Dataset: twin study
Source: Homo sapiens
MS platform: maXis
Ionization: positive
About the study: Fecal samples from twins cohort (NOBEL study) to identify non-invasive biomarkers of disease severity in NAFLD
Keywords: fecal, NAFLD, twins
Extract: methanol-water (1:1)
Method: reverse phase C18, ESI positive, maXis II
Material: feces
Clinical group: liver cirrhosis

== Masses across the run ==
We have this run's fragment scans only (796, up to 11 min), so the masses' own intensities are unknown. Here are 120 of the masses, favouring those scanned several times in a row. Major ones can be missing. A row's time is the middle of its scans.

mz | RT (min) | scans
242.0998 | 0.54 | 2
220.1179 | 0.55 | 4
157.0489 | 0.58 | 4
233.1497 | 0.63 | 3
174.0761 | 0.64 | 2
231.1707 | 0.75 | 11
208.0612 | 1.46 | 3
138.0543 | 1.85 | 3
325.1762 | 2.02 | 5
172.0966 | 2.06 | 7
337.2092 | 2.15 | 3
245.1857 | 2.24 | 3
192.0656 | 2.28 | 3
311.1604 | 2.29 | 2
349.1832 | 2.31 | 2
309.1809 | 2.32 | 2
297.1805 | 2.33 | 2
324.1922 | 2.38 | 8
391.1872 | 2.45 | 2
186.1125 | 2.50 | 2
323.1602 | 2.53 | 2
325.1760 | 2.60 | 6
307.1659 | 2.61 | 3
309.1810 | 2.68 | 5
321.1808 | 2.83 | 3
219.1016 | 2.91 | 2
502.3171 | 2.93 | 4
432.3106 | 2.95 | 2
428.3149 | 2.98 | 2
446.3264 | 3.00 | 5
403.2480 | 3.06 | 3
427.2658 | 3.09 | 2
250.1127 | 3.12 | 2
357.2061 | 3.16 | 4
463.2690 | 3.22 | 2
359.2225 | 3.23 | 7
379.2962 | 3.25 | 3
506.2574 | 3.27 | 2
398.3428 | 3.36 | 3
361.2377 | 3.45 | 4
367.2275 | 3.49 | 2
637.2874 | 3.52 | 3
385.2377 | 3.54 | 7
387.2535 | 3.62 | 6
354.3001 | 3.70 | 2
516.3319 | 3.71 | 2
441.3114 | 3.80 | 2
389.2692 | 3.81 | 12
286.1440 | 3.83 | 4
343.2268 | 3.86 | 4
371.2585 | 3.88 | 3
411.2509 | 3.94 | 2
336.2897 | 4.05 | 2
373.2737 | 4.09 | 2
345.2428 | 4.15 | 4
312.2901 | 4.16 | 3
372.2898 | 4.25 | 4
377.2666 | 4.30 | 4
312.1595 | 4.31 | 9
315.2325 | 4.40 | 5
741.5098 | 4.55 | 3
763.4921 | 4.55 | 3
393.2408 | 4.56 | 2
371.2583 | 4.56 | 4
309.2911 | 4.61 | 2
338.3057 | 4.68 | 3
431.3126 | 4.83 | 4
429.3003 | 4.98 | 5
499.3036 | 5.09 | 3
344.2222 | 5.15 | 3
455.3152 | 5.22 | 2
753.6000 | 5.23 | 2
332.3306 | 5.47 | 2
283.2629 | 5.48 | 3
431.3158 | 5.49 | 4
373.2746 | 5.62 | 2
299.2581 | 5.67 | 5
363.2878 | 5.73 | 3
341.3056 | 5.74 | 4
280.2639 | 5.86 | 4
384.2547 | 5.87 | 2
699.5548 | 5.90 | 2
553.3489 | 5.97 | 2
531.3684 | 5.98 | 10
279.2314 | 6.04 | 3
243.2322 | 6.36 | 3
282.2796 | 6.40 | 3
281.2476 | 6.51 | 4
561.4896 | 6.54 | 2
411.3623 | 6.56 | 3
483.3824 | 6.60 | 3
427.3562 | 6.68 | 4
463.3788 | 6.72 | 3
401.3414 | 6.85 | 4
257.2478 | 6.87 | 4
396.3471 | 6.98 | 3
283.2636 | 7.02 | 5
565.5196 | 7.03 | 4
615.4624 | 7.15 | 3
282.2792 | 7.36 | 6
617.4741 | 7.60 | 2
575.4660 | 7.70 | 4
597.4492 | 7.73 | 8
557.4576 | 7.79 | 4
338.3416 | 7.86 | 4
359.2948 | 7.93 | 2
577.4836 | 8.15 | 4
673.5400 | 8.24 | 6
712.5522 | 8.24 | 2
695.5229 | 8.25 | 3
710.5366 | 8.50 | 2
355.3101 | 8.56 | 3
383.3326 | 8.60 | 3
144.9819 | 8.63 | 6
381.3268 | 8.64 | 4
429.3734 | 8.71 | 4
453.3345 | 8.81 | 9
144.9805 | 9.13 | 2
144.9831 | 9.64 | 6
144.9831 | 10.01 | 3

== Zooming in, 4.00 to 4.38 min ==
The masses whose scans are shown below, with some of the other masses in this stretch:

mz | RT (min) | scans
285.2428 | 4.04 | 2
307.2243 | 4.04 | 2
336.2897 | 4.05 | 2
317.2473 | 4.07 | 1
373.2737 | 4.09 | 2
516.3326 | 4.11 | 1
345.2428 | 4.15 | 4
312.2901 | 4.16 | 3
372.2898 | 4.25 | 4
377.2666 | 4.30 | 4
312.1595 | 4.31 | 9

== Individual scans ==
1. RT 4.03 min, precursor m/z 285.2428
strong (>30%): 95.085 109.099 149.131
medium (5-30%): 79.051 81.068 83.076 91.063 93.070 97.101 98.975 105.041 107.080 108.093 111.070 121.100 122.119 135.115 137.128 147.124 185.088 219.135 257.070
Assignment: Composition C17H33O3+; not identified further. Confidence 0.99.

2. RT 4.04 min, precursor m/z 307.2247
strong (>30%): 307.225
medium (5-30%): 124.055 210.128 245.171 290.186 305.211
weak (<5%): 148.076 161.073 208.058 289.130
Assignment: Composition C17H32NaO3+; not identified further. This ion alone may not settle the call.

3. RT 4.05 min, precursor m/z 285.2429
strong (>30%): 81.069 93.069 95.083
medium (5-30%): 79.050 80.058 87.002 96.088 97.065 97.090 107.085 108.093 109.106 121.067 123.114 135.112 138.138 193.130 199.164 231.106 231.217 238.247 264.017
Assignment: C17H33O3+; most likely C17H32O3 as [M+H]+. No structure assigned. Confidence 0.80.

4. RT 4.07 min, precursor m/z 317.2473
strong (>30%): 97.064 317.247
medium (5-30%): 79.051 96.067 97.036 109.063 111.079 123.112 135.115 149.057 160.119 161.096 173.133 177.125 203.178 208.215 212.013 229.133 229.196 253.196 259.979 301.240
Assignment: Composition C21H33O2+; not identified further.

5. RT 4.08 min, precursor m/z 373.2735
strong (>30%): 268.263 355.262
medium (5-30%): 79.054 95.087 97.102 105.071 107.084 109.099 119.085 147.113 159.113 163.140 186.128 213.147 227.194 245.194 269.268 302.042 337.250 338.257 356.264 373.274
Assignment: Composition C24H37O3+; not identified further.

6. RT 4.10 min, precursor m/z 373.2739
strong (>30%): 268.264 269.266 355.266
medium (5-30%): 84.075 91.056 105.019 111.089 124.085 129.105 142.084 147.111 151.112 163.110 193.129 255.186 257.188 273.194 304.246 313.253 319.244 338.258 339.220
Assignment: Best ion formula, uncertain: C24H37O3+. Much of the strong signal is not assigned to this ion.

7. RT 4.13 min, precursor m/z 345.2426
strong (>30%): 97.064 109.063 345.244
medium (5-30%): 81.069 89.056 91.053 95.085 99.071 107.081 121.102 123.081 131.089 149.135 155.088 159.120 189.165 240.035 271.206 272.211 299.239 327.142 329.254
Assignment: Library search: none. No confident formula. By mass alone: 107.081 C3H11N2O2+, 95.085 C7H11+, 91.053 C7H7+.

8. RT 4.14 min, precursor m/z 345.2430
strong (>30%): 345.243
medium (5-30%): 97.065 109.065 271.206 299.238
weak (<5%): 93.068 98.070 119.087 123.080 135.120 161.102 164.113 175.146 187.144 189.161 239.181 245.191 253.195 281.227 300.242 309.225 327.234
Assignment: Tentatively Testosterone propionate, CCC(=O)OC1CCC2C3CCC4=CC(=O)CCC4(C)C3CCC12C or a related isomer (C22H32O3, [M+H]+). Confidence 0.52. Class: Steroids and steroid derivatives. A better scan would help confirm this.
Chance of each structure for C22H32O3 [M+H]+: Testosterone propionate, CCC(=O)OC1CCC2C3CCC4=CC(=O)CCC4(C)C3CCC12C: 0.32; 3-oxo-23,24-bisnor-4-cholenoate, CC(C(=O)O)C1CCC2C3CCC4=CC(=O)CCC4(C)C3CCC12C: 0.08; 17beta-hydroxy-5alpha-androst-1-en-3-one propionate, CCC(=O)OC1CCC2C3CCC4CC(=O)C=CC4(C)C3CCC12C: 0.06; CC(=O)OC1C(C)CC2C3CCC4=CC(=O)CCC4(C)C3CCC21C: 0.03; none of these: 0.51

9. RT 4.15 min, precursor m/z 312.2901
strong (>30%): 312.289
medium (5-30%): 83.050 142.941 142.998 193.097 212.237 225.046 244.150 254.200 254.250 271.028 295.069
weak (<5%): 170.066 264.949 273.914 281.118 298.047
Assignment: Best ion formula, uncertain: C19H38NO2+.

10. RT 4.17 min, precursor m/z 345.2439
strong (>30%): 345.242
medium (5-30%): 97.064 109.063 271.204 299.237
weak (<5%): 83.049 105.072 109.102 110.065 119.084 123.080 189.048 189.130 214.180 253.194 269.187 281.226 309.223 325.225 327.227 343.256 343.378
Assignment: Tentatively 3-oxo-23,24-bisnor-4-cholenoate, CC(C(=O)O)C1CCC2C3CCC4=CC(=O)CCC4(C)C3CCC12C (C22H32O3, [M+H]+). Confidence 0.52. Class: Steroids and steroid derivatives.
Chance of each structure for C22H32O3 [M+H]+: 3-oxo-23,24-bisnor-4-cholenoate, CC(C(=O)O)C1CCC2C3CCC4=CC(=O)CCC4(C)C3CCC12C: 0.52; CC(O)(C=O)C1CCC2C3CCC4=CC(=O)CCC4(C)C3CCC21C: 0.06; Testosterone propionate, CCC(=O)OC1CCC2C3CC=C4CC(=O)CCC4(C)C3CCC12C: 0.04; none of these: 0.38

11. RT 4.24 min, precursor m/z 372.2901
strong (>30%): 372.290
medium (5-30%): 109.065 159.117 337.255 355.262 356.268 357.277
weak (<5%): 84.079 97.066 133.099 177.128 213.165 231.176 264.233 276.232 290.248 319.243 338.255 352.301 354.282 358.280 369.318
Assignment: Composition C24H38NO2+; not identified further. A better scan would help confirm this.

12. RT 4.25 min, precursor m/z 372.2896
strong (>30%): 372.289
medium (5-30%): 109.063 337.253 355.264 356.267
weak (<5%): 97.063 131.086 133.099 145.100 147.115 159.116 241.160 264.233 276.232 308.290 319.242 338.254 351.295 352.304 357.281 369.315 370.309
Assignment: Composition C24H38NO2+; not identified further. A better scan would help confirm this.

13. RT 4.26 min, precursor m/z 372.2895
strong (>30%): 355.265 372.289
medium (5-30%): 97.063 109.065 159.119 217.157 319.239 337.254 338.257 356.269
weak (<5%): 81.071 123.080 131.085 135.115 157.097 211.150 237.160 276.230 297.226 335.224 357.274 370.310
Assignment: Composition C24H38NO2+; not identified further. A better scan would help confirm this.

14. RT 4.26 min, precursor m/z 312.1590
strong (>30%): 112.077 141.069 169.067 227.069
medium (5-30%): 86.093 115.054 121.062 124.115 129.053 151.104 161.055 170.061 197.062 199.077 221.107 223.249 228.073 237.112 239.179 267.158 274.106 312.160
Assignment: Composition C19H22NO3+; not identified further. A better scan would help confirm this. Confidence 0.96.

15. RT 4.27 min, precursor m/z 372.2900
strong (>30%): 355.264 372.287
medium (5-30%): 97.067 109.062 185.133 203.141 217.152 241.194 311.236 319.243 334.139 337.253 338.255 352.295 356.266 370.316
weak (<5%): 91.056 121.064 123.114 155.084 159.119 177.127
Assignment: Composition C24H38NO2+; not identified further. Confidence 0.97.

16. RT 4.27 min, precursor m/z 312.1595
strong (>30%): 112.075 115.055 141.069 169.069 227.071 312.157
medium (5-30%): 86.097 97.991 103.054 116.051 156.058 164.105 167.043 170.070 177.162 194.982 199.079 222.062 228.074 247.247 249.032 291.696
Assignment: [M+H]+ of C19H21NO3, probably Piperettine, O=C(C=CC=CC=Cc1ccc2c(c1)OCO2)N1CCCCC1.

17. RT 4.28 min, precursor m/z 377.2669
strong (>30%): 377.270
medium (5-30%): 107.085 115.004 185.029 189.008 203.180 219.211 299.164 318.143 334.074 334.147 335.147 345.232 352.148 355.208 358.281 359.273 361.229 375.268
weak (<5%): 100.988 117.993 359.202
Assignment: Best ion formula, uncertain: C23H37O4+. A better scan would help confirm this.

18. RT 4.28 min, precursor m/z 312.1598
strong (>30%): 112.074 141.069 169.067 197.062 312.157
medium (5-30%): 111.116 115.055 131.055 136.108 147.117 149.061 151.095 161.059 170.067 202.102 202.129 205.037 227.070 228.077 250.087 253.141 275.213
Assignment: C19H22NO3+; most likely C19H21NO3 as [M+H]+. No structure assigned.

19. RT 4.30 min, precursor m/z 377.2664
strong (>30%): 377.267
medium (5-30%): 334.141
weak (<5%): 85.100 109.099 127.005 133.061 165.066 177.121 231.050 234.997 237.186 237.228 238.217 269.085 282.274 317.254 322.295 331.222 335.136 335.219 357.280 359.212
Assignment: Best ion formula, uncertain: C23H37O4+. A better scan would help confirm this.

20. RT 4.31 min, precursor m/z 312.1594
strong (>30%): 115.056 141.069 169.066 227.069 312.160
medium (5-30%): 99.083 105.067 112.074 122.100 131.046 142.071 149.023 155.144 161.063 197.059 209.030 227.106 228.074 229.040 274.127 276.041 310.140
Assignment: Best ion formula, uncertain: C19H22NO3+.

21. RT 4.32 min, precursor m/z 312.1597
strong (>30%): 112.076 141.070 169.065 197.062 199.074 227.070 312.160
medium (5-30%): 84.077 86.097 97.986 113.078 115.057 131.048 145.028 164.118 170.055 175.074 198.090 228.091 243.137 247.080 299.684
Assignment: Composition C19H22NO3+; not identified further. A better scan would help confirm this.

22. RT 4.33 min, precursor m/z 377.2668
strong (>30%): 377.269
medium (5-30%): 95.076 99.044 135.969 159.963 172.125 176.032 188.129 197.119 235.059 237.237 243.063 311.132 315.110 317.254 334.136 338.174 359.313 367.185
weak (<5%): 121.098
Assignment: Best ion formula, uncertain: C23H37O4+. A better scan would help confirm this. Much of the strong signal is not assigned to this ion.

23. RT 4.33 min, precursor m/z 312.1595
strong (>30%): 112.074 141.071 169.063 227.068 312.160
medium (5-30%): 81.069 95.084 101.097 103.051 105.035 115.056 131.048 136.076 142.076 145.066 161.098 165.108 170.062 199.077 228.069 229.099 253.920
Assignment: Tentatively Piperettine, O=C(C=CC=CC=Cc1ccc2c(c1)OCO2)N1CCCCC1 (C19H21NO3, [M+H]+). A better scan would help confirm this. Confidence 0.63.
Chance of each structure for C19H21NO3 [M+H]+: Piperettine, O=C(C=CC=CC=Cc1ccc2c(c1)OCO2)N1CCCCC1: 0.63; none of these: 0.37

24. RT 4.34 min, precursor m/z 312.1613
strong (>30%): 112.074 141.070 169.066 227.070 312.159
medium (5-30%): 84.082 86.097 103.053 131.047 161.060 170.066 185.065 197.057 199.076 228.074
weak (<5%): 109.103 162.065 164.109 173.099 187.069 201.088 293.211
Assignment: Composition C19H22NO3+; not identified further. A better scan would help confirm this. Confidence 0.92.

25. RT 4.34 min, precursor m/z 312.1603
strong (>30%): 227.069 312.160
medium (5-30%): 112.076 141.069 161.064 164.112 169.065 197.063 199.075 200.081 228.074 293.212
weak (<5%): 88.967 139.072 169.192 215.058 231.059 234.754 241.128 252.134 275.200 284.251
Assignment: Tentatively Piperettine, O=C(C=CC=CC=Cc1ccc2c(c1)OCO2)N1CCCCC1 (C19H21NO3, [M+H]+). A better scan would help confirm this. Confidence 0.63.
Chance of each structure for C19H21NO3 [M+H]+: Piperettine, O=C(C=CC=CC=Cc1ccc2c(c1)OCO2)N1CCCCC1: 0.63; none of these: 0.37

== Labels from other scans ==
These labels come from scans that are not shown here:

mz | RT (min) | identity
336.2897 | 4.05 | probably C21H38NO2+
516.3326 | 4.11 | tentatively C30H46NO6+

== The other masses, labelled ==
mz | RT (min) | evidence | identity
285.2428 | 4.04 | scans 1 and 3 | probably C17H32O3 [M+H]+
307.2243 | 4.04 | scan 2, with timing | probably [M+Na]+ of the molecule that gives 285.2428 (C17H32O3)
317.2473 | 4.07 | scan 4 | probably C21H33O2+
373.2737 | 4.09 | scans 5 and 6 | probably C24H37O3+
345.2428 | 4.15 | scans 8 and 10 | tentatively Testosterone propionate or an isomer, C22H32O3 [M+H]+
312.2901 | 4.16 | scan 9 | tentatively C19H38NO2+
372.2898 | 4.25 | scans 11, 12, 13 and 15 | probably C24H38NO2+
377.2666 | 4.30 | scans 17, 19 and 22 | tentatively C23H37O4+
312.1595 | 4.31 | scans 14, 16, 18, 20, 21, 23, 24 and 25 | likely Piperettine, C19H21NO3 [M+H]+

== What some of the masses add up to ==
- At 4.04 min, 2 masses probably come from one molecule, C17H32O3: 285.2428 [M+H]+ and 307.2243 [M+Na]+.